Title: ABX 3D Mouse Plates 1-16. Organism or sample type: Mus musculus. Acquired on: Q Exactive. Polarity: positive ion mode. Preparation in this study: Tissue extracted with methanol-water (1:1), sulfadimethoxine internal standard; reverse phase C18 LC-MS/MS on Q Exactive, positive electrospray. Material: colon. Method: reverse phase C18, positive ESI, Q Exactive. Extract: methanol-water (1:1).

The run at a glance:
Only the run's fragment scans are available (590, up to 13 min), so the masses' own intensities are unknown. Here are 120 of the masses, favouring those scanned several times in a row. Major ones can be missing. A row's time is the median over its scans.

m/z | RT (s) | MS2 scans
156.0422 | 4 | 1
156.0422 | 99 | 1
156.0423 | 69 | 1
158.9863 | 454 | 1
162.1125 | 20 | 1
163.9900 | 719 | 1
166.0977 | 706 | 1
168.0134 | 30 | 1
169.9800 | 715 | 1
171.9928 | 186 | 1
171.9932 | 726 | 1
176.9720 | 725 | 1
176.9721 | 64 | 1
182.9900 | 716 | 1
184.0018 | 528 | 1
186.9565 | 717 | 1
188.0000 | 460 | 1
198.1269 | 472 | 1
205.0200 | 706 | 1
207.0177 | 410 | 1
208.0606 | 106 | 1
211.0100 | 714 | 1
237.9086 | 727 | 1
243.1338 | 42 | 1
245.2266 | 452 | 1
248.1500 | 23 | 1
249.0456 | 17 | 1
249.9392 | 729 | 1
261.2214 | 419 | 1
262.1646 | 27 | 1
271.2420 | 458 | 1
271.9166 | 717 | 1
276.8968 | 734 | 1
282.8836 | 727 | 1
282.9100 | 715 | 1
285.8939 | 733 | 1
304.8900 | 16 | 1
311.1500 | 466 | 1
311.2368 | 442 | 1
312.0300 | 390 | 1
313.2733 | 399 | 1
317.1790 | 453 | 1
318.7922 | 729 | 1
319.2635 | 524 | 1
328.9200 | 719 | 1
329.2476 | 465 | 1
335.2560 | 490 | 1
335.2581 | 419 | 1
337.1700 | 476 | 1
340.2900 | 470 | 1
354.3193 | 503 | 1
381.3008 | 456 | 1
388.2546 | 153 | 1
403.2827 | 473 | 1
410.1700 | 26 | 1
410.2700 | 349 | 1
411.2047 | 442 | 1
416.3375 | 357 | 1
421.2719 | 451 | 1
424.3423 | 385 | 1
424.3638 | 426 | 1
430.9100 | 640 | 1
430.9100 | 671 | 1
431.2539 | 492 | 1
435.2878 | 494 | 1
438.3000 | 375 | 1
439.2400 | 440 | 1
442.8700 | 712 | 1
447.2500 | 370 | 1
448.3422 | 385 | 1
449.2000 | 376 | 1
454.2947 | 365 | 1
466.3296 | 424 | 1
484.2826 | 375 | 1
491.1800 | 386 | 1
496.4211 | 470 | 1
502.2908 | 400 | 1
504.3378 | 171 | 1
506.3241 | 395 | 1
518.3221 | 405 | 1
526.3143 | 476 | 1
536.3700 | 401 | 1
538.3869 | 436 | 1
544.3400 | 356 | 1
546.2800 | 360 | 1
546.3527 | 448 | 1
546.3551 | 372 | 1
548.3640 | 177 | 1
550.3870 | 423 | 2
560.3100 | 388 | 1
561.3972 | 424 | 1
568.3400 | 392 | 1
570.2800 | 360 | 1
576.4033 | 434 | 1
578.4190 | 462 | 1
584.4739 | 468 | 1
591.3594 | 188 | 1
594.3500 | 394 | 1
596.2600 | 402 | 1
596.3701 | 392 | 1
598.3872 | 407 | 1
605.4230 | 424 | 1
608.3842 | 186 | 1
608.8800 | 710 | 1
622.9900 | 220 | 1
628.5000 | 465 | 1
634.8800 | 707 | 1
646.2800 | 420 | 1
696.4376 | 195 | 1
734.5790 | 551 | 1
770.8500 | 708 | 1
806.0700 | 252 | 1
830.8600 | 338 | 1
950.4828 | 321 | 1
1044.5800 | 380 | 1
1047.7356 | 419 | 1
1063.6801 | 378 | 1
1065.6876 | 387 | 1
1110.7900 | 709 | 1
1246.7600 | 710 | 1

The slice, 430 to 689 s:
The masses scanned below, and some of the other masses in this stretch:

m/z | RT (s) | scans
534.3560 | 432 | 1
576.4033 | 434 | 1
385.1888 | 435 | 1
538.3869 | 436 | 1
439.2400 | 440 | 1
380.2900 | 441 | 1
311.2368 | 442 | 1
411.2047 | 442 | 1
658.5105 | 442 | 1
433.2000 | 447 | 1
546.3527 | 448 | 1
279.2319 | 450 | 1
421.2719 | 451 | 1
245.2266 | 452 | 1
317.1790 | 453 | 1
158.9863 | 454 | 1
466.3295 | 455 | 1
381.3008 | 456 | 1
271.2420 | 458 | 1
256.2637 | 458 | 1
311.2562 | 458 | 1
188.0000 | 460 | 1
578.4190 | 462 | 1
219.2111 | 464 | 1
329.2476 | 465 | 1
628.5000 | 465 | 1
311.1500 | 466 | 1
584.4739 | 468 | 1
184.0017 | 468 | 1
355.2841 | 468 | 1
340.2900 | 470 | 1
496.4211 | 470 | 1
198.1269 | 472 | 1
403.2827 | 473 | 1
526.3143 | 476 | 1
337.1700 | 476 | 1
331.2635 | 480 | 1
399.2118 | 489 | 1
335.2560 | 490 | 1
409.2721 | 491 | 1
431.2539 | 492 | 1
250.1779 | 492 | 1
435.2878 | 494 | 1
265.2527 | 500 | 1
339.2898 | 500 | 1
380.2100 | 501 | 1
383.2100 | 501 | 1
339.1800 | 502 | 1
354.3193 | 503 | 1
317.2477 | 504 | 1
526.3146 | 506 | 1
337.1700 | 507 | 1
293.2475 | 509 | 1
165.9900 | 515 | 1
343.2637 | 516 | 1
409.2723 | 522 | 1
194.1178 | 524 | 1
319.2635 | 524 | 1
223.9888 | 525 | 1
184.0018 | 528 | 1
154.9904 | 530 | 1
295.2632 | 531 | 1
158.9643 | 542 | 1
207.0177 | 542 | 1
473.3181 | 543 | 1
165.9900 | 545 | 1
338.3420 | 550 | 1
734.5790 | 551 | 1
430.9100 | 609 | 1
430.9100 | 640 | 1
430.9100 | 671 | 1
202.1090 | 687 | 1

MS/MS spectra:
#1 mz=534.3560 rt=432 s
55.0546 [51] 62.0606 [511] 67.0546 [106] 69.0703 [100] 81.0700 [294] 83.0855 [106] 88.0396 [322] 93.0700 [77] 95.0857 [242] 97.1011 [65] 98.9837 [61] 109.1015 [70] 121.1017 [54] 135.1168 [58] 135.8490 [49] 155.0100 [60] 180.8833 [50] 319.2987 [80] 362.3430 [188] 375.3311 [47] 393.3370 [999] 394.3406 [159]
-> Fragments are those of a lysophosphatidylethanolamine. Mass fits LPE 22:2, C27H52NO7P, as [M+H]+.
Assigned peaks: m/z 393.3370 C25H45O3+ (loss of C2H8NO4P); m/z 362.3430 C24H44NO+ (loss of C3H9O6P); m/z 155.0100 C3H8O5P+; m/z 135.1168 C10H15+; m/z 121.1017 C9H13+; m/z 109.1015 C8H13+; m/z 98.9837 H4O4P+; m/z 97.1011 C7H13+; m/z 95.0857 C7H11+; m/z 93.0700 C7H9+; m/z 88.0396 C3H6NO2+; m/z 83.0855 C6H11+; m/z 81.0700 C6H9+; m/z 69.0703 C5H9+; m/z 67.0546 C5H7+; m/z 62.0606 C2H8NO+; m/z 55.0546 C4H7+

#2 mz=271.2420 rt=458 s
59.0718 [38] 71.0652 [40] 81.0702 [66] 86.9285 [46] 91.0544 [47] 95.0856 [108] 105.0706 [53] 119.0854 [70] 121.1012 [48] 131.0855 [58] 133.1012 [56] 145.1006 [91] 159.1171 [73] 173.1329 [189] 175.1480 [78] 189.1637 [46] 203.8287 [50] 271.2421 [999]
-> Ion formula C20H31+; adduct and structure open. (p = 1.00).
Assigned peaks: m/z 271.2421 C20H31+ (precursor); m/z 189.1637 C14H21+ (loss of C6H10); m/z 175.1480 C13H19+ (loss of C7H12); m/z 173.1329 C13H17+ (loss of C7H14); m/z 159.1171 C12H15+ (loss of C8H16); m/z 145.1006 C11H13+ (loss of C9H18); m/z 133.1012 C10H13+ (loss of C10H18); m/z 131.0855 C10H11+ (loss of C10H20); m/z 121.1012 C9H13+ (loss of C11H18); m/z 119.0854 C9H11+ (loss of C11H20); m/z 105.0706 C8H9+ (loss of C12H22); m/z 95.0856 C7H11+ (loss of C13H20); m/z 91.0544 C7H7+ (loss of C13H24); m/z 81.0702 C6H9+ (loss of C14H22)

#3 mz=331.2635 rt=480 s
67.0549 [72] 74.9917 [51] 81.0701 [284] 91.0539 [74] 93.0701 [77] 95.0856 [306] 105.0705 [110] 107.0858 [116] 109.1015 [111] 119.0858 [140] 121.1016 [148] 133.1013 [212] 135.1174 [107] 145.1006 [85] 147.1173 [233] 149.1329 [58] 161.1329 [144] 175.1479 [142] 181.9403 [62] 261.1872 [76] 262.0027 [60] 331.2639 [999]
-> Ion formula C22H35O2+; adduct and structure open. (p = 1.00). Likely class: Fatty Acyls.
Assigned peaks: m/z 331.2639 C22H35O2+ (precursor); m/z 175.1479 C13H19+ (loss of C9H16O2); m/z 161.1329 C12H17+ (loss of C10H18O2); m/z 149.1329 C11H17+ (loss of C11H18O2); m/z 147.1173 C11H15+ (loss of C11H20O2); m/z 145.1006 C11H13+ (loss of C11H22O2); m/z 135.1174 C10H15+ (loss of C12H20O2); m/z 133.1013 C10H13+ (loss of C12H22O2); m/z 121.1016 C9H13+; m/z 119.0858 C9H11+; m/z 109.1015 C8H13+; m/z 107.0858 C8H11+; m/z 105.0705 C8H9+; m/z 95.0856 C7H11+; m/z 93.0701 C7H9+; m/z 91.0539 C7H7+; m/z 81.0701 C6H9+; m/z 67.0549 C5H7+

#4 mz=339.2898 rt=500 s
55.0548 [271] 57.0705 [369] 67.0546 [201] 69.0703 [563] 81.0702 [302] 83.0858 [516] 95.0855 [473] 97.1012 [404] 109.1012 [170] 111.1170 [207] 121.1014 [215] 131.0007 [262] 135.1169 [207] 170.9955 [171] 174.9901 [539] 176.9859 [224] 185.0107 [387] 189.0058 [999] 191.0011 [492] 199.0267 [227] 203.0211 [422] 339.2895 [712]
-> Ion formula C21H39O3+; adduct and structure open.

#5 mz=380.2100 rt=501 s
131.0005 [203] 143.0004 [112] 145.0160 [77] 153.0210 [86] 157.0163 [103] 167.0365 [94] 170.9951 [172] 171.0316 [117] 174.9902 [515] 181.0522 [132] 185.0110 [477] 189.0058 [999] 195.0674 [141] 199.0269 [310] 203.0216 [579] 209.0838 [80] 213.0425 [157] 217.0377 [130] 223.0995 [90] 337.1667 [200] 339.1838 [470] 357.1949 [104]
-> Reads as metal adduct ion. (p = 0.87)

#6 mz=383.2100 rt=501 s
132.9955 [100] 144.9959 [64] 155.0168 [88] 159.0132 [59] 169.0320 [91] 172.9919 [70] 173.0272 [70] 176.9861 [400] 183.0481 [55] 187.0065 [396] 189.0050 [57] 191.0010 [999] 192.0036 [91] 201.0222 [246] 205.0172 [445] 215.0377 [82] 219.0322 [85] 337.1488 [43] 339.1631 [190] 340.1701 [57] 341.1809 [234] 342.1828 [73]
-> Ranked ion formulas (unconfirmed): C17H35O7S+ 0.58. If right, neutral C17H34O7S, [M+H]+. Under C17H35O7S+: assigned ions: 205.0172 C7H9O5S+, 201.0222 C8H9O4S+, 191.0010 C6H7O5S+, 187.0065 C7H7O4S+, 183.0481 C9H11O2S+, 176.9861 C5H5O5S+, 173.0272 C7H9O3S+, 169.0320 C8H9O2S+, 155.0168 C7H7O2S+, 144.9959 C5H5O3S+, 132.9955 C4H5O3S+.

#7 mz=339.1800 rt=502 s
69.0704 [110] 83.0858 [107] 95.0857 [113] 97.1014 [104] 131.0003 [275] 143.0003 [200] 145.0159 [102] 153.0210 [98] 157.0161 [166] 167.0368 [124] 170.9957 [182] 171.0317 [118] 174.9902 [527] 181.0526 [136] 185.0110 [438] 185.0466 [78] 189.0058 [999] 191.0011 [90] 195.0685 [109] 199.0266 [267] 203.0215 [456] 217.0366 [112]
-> Reads as metal adduct ion. (p = 0.66)

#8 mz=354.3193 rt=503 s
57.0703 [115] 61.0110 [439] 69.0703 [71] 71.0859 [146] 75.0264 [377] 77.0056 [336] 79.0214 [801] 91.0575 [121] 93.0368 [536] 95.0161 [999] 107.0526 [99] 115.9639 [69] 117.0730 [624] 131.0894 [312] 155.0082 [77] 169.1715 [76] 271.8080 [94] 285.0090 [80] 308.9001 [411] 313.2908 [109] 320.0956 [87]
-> By mass alone: 71.0859 C5H11+, 69.0703 C5H9+, 57.0703 C4H9+.

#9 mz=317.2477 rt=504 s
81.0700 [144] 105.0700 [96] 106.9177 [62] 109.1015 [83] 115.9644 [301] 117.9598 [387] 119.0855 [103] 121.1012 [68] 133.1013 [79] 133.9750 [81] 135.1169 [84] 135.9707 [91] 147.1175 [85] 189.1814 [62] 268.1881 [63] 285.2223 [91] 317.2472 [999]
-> Tentative composition C21H33O2+.

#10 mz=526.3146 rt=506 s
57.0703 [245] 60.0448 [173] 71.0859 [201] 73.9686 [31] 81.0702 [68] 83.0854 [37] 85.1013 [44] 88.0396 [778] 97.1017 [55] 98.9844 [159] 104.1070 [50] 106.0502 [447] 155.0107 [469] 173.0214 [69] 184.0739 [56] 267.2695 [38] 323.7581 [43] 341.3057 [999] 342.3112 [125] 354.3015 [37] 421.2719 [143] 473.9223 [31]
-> A weak lead: LPS 18:0, C24H48NO9P, [M+H]+. (p = 0.68).
Assigned peaks: m/z 421.2719 C21H42O6P+ (loss of C3H7NO3); m/z 341.3057 C21H41O3+ (loss of C3H8NO6P); m/z 184.0739 C5H15NO4P+; m/z 173.0214 C3H10O6P+; m/z 155.0107 C3H8O5P+; m/z 106.0502 C3H8NO3+; m/z 104.1070 C5H14NO+; m/z 98.9844 H4O4P+; m/z 97.1017 C7H13+; m/z 88.0396 C3H6NO2+; m/z 85.1013 C6H13+; m/z 81.0702 C6H9+; m/z 71.0859 C5H11+; m/z 60.0448 C2H6NO+; m/z 57.0703 C4H9+

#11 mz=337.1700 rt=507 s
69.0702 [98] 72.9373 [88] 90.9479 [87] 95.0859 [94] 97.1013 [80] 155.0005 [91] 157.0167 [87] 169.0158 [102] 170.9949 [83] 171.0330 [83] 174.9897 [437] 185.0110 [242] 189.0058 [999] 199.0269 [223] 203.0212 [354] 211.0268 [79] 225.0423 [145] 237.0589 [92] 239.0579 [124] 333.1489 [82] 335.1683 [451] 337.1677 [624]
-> By mass alone: 97.1013 C7H13+, 95.0859 C7H11+, 69.0702 C5H9+.

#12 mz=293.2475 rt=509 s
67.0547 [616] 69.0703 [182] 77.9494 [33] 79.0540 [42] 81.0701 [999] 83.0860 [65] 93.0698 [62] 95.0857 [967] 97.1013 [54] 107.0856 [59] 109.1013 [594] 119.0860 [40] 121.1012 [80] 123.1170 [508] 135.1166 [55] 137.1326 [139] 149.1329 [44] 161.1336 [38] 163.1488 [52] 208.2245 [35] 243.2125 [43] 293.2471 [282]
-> A weak lead: FA 18:3 methyl ester, C19H32O2, [M+H]+. (p = 0.54).
Assigned peaks: m/z 293.2471 C19H33O2+ (precursor); m/z 163.1488 C12H19+ (loss of C7H14O2); m/z 149.1329 C11H17+ (loss of C8H16O2); m/z 137.1326 C10H17+ (loss of C9H16O2); m/z 135.1166 C10H15+ (loss of C9H18O2); m/z 123.1170 C9H15+ (loss of C10H18O2); m/z 121.1012 C9H13+ (loss of C10H20O2); m/z 119.0860 C9H11+ (loss of C10H22O2); m/z 109.1013 C8H13+ (loss of C11H20O2); m/z 107.0856 C8H11+ (loss of C11H22O2); m/z 97.1013 C7H13+ (loss of C12H20O2); m/z 95.0857 C7H11+ (loss of C12H22O2); m/z 93.0698 C7H9+; m/z 83.0860 C6H11+; m/z 81.0701 C6H9+; m/z 79.0540 C6H7+; m/z 69.0703 C5H9+; m/z 67.0547 C5H7+

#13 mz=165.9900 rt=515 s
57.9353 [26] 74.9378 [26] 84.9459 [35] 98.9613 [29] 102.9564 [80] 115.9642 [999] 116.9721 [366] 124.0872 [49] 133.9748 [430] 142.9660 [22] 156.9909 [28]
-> Reads as inorganic or metal-containing ion. (p = 0.80)

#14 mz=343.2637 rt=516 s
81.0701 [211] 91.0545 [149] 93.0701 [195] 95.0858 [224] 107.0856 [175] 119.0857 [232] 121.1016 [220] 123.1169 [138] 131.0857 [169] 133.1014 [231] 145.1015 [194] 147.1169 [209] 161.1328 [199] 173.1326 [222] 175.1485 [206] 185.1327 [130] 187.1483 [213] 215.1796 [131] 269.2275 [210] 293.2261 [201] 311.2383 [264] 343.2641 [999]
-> A weak lead: FA 22:6 methyl ester, C23H34O2, [M+H]+. (p = 0.50).
Assigned peaks: m/z 343.2641 C23H35O2+ (precursor); m/z 311.2383 C22H31O+ (loss of CH4O); m/z 293.2261 C22H29+; m/z 269.2275 C20H29+ (loss of C3H6O2); m/z 215.1796 C16H23+ (loss of C7H12O2); m/z 187.1483 C14H19+ (loss of C9H16O2); m/z 185.1327 C14H17+ (loss of C9H18O2); m/z 175.1485 C13H19+ (loss of C10H16O2); m/z 173.1326 C13H17+ (loss of C10H18O2); m/z 161.1328 C12H17+ (loss of C11H18O2); m/z 147.1169 C11H15+ (loss of C12H20O2); m/z 145.1015 C11H13+ (loss of C12H22O2); m/z 133.1014 C10H13+; m/z 131.0857 C10H11+; m/z 123.1169 C9H15+; m/z 121.1016 C9H13+; m/z 119.0857 C9H11+; m/z 107.0856 C8H11+; m/z 95.0858 C7H11+; m/z 93.0701 C7H9+; m/z 91.0545 C7H7+; m/z 81.0701 C6H9+

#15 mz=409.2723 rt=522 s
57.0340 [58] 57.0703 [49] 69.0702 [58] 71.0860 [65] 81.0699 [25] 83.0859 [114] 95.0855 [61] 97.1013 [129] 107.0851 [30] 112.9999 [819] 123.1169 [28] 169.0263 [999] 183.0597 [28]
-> Likely formula C20H41O6P ([M+H]+, ion C20H42O6P+). (p = 0.90).
Ranked candidates for C20H41O6P [M+H]+: CCCCCCCCCCCCCCCC1OCC(COP(=O)(O)OC)O1 (in silico) 0.19; other 0.81
Assigned peaks: m/z 169.0263 C4H10O5P+; m/z 112.9999 CH6O4P+; m/z 97.1013 C7H13+; m/z 95.0855 C7H11+; m/z 83.0859 C6H11+; m/z 71.0860 C5H11+; m/z 69.0702 C5H9+; m/z 57.0703 C4H9+; m/z 57.0340 C3H5O+

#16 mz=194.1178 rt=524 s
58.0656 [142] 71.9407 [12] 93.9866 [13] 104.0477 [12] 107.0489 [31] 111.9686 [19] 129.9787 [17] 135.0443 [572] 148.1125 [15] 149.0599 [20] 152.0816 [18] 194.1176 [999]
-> Tentatively (4-carboxyphenyl)methyl-trimethylazanium, C[N+](C)(C)Cc1ccc(C(=O)O)cc1 (C11H16NO2, [M]+). (p = 0.58).
Ranked candidates for C11H16NO2 [M]+: (4-carboxyphenyl)methyl-trimethylazanium, C[N+](C)(C)Cc1ccc(C(=O)O)cc1 0.58; (3-carboxyphenyl)methyl-trimethylazanium, C[N+](C)(C)Cc1cccc(C(=O)O)c1 0.06; other 0.36
Assigned peaks: m/z 194.1176 C11H16NO2+ (precursor); m/z 135.0443 C8H7O2+ (loss of C3H9N); m/z 107.0489 C7H7O+ (loss of C4H9NO); m/z 58.0656 C3H8N+ (loss of C8H8O2)

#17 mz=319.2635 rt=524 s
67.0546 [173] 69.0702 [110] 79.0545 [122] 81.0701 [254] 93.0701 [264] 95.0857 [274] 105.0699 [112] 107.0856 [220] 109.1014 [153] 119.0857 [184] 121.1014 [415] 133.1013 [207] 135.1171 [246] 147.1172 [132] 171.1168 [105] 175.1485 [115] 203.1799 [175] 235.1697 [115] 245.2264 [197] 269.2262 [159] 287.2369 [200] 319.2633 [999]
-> A weak lead: FA 20:3;O methyl ester, C21H36O3, [M+H-H2O]+. (p = 0.74).
Assigned peaks: m/z 319.2633 C21H35O2+ (precursor); m/z 287.2369 C20H31O+ (loss of CH4O); m/z 269.2262 C20H29+; m/z 245.2264 C18H29+ (loss of C3H6O2); m/z 235.1697 C15H23O2+ (loss of C6H12); m/z 203.1799 C15H23+ (loss of C6H12O2); m/z 175.1485 C13H19+ (loss of C8H16O2); m/z 171.1168 C13H15+; m/z 147.1172 C11H15+ (loss of C10H20O2); m/z 135.1171 C10H15+ (loss of C11H20O2); m/z 133.1013 C10H13+ (loss of C11H22O2); m/z 121.1014 C9H13+ (loss of C12H22O2); m/z 119.0857 C9H11+; m/z 109.1014 C8H13+; m/z 107.0856 C8H11+; m/z 105.0699 C8H9+; m/z 95.0857 C7H11+; m/z 93.0701 C7H9+; m/z 81.0701 C6H9+; m/z 79.0545 C6H7+; m/z 69.0702 C5H9+; m/z 67.0546 C5H7+

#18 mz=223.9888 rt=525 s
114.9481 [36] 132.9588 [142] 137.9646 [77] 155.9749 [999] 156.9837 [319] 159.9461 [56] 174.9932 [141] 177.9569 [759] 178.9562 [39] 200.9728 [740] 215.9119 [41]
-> Reads as inorganic or metal-containing ion. (p = 0.80)

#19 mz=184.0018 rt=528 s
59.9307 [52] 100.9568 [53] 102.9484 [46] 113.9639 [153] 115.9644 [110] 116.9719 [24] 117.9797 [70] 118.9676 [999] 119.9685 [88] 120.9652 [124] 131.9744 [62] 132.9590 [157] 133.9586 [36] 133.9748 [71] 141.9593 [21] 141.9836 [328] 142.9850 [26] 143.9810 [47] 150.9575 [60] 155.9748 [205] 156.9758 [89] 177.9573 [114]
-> Reads as inorganic or metal-containing ion. (p = 0.80)

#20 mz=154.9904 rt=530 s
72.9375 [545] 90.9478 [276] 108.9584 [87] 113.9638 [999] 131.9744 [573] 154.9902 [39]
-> Reads as inorganic or metal-containing ion. (p = 0.80)

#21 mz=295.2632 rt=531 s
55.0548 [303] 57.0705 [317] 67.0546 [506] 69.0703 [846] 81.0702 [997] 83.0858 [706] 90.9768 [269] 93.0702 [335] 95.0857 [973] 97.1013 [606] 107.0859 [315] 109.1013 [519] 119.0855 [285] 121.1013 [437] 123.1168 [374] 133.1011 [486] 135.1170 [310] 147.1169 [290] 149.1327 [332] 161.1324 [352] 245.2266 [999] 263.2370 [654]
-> A weak lead: FA 18:1;O methyl ester, C19H36O3, [M+H-H2O]+. (p = 0.66).
Assigned peaks: m/z 263.2370 C18H31O+ (loss of CH4O); m/z 245.2266 C18H29+; m/z 161.1324 C12H17+; m/z 149.1327 C11H17+ (loss of C8H18O2); m/z 147.1169 C11H15+; m/z 135.1170 C10H15+ (loss of C9H20O2); m/z 133.1011 C10H13+; m/z 123.1168 C9H15+ (loss of C10H20O2); m/z 121.1013 C9H13+ (loss of C10H22O2); m/z 119.0855 C9H11+; m/z 109.1013 C8H13+ (loss of C11H22O2); m/z 107.0859 C8H11+ (loss of C11H24O2); m/z 97.1013 C7H13+ (loss of C12H22O2); m/z 95.0857 C7H11+; m/z 93.0702 C7H9+; m/z 83.0858 C6H11+; m/z 81.0702 C6H9+; m/z 69.0703 C5H9+; m/z 67.0546 C5H7+; m/z 57.0705 C4H9+; m/z 55.0548 C4H7+

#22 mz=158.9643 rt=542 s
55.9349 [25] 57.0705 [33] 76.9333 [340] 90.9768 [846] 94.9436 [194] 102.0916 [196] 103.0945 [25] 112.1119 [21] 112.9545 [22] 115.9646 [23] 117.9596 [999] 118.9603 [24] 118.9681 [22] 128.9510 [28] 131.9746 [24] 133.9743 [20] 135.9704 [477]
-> Reads as salt cluster ion. (p = 0.80)

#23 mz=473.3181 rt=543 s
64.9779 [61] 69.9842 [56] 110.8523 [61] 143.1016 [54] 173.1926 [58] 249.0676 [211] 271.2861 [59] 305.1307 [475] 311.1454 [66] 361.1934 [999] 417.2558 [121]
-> Likely formula C29H45O3P ([M+H]+, ion C29H46O3P+). (p = 0.90). Likely class: Benzene and substituted derivatives.
Ranked candidates for C29H45O3P [M+H]+: CC(C)(C)c1ccc(OP(C)(=O)Oc2ccc(C(C)(C)C)cc2C(C)(C)C)c(C(C)(C)C)c1 0.25; bis(2,4-ditert-butylphenyl) methyl phosphite, COP(Oc1ccc(C(C)(C)C)cc1C(C)(C)C)Oc1ccc(C(C)(C)C)cc1C(C)(C)C 0.14; Cc1cc(C(C)(C)C)c(OP(O)Oc2ccc(C(C)(C)C)cc2C(C)(C)C)c(C(C)(C)C)c1 0.11; other 0.50
Assigned peaks: m/z 417.2558 C25H38O3P+ (loss of C4H8); m/z 361.1934 C21H30O3P+ (loss of C8H16); m/z 305.1307 C17H22O3P+ (loss of C12H24); m/z 249.0676 C13H14O3P+

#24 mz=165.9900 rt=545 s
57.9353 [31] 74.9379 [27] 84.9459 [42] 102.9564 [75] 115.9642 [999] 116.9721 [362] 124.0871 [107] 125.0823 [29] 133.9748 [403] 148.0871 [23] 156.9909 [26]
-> Reads as inorganic or metal-containing ion. (p = 0.80)

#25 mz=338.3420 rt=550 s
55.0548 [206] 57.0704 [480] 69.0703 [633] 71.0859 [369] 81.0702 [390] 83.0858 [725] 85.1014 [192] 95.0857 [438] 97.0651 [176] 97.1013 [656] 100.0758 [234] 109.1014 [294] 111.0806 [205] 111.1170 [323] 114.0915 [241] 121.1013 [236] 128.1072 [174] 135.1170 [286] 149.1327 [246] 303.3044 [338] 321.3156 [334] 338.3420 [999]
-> Likely formula C22H43NO ([M+H]+, ion C22H44NO+). (p = 0.95). Likely class: Fatty Acyls.
Assigned peaks: m/z 338.3420 C22H44NO+ (precursor); m/z 321.3156 C22H41O+ (loss of NH3); m/z 303.3044 C22H39+ (loss of H2O + NH3); m/z 149.1327 C11H17+; m/z 135.1170 C10H15+; m/z 128.1072 C7H14NO+; m/z 121.1013 C9H13+; m/z 114.0915 C6H12NO+; m/z 111.1170 C8H15+; m/z 111.0806 C7H11O+; m/z 109.1014 C8H13+; m/z 100.0758 C5H10NO+; m/z 97.1013 C7H13+; m/z 97.0651 C6H9O+; m/z 95.0857 C7H11+; m/z 85.1014 C6H13+; m/z 83.0858 C6H11+; m/z 81.0702 C6H9+; m/z 71.0859 C5H11+; m/z 69.0703 C5H9+; m/z 57.0704 C4H9+; m/z 55.0548 C4H7+

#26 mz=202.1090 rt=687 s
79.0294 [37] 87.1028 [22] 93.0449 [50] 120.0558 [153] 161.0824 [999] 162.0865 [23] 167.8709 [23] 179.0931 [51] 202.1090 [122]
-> Ion formula C10H12N5+; adduct and structure open. (p = 1.00).
Assigned peaks: m/z 202.1090 C10H12N5+ (precursor); m/z 161.0824 C8H9N4+ (loss of C2H3N); m/z 120.0558 C6H6N3+ (loss of C4H6N2); m/z 93.0449 C5H5N2+ (loss of C5H7N3)

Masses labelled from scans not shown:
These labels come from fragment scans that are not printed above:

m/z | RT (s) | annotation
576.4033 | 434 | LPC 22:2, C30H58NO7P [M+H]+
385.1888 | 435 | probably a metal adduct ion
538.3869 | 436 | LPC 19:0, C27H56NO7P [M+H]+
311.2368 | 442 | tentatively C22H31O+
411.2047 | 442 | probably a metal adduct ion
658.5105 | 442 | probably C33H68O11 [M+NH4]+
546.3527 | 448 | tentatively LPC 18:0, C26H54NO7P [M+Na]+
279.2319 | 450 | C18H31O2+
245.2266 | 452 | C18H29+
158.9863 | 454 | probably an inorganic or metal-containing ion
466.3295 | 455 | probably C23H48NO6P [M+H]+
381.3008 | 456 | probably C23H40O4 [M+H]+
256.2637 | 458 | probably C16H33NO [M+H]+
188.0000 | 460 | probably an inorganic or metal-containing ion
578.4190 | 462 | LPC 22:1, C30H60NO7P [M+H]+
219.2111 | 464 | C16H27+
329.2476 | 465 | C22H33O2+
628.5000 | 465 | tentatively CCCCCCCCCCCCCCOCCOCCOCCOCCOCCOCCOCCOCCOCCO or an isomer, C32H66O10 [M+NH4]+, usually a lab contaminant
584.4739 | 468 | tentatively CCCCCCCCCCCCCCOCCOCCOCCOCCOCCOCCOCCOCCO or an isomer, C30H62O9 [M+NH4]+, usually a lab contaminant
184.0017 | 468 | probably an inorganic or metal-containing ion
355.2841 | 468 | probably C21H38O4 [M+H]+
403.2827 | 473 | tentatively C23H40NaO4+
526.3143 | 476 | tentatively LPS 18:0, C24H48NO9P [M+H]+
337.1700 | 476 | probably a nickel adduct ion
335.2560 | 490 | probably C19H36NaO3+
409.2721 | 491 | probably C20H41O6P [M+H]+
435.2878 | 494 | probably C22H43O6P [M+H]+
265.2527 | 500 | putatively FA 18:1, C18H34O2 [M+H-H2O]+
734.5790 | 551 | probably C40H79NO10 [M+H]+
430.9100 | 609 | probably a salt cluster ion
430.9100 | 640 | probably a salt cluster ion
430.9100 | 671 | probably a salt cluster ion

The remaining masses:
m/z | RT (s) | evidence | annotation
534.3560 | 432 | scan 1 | LPE 22:2, C27H52NO7P [M+H]+
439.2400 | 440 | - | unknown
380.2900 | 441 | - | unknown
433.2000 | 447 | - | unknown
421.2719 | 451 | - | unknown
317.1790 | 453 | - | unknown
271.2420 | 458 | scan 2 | C20H31+
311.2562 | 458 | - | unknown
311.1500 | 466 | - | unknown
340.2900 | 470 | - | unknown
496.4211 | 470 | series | likely an ethoxylated polymer, one of a series 44.026 Da apart in neutral mass
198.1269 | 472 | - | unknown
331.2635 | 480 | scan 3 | C22H35O2+
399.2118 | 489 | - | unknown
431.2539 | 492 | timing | probably [M+Na]+ of the molecule that gives 409.2721 (C20H41O6P)
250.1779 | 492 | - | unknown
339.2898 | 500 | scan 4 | probably C21H39O3+
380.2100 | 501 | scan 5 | probably a metal adduct ion
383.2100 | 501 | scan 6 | unknown
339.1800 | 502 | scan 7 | probably a metal adduct ion
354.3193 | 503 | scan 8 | unknown
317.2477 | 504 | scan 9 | tentatively C21H33O2+
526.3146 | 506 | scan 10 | tentatively LPS 18:0, C24H48NO9P [M+H]+
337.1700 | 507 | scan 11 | unknown
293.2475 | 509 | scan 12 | tentatively FA 18:3 methyl ester, C19H32O2 [M+H]+
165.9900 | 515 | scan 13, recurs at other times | probably an inorganic or metal-containing ion (perhaps background, or a peak's tail)
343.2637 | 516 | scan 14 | tentatively FA 22:6 methyl ester, C23H34O2 [M+H]+
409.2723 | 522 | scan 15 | probably C20H41O6P [M+H]+
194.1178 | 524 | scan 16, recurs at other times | tentatively (4-carboxyphenyl)methyl-trimethylazanium, C11H16NO2 [M]+, usually a lab contaminant (perhaps background, or a peak's tail)
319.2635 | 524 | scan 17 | tentatively FA 20:3;O methyl ester, C21H36O3 [M+H-H2O]+
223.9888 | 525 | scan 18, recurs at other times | probably an inorganic or metal-containing ion (perhaps background, or a peak's tail)
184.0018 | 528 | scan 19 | probably an inorganic or metal-containing ion
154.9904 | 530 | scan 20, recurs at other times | probably an inorganic or metal-containing ion (perhaps background, or a peak's tail)
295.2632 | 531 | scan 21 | tentatively FA 18:1;O methyl ester, C19H36O3 [M+H-H2O]+
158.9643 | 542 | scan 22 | probably a salt cluster ion
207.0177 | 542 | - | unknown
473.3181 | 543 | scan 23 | probably C29H45O3P [M+H]+
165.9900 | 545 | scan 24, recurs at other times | probably an inorganic or metal-containing ion (perhaps background, or a peak's tail)
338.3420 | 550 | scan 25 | probably C22H43NO [M+H]+
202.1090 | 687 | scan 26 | C10H12N5+

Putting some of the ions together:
- At 491 s, 2 masses probably come from one molecule, C20H41O6P: 409.2721 [M+H]+ and 431.2539 [M+Na]+.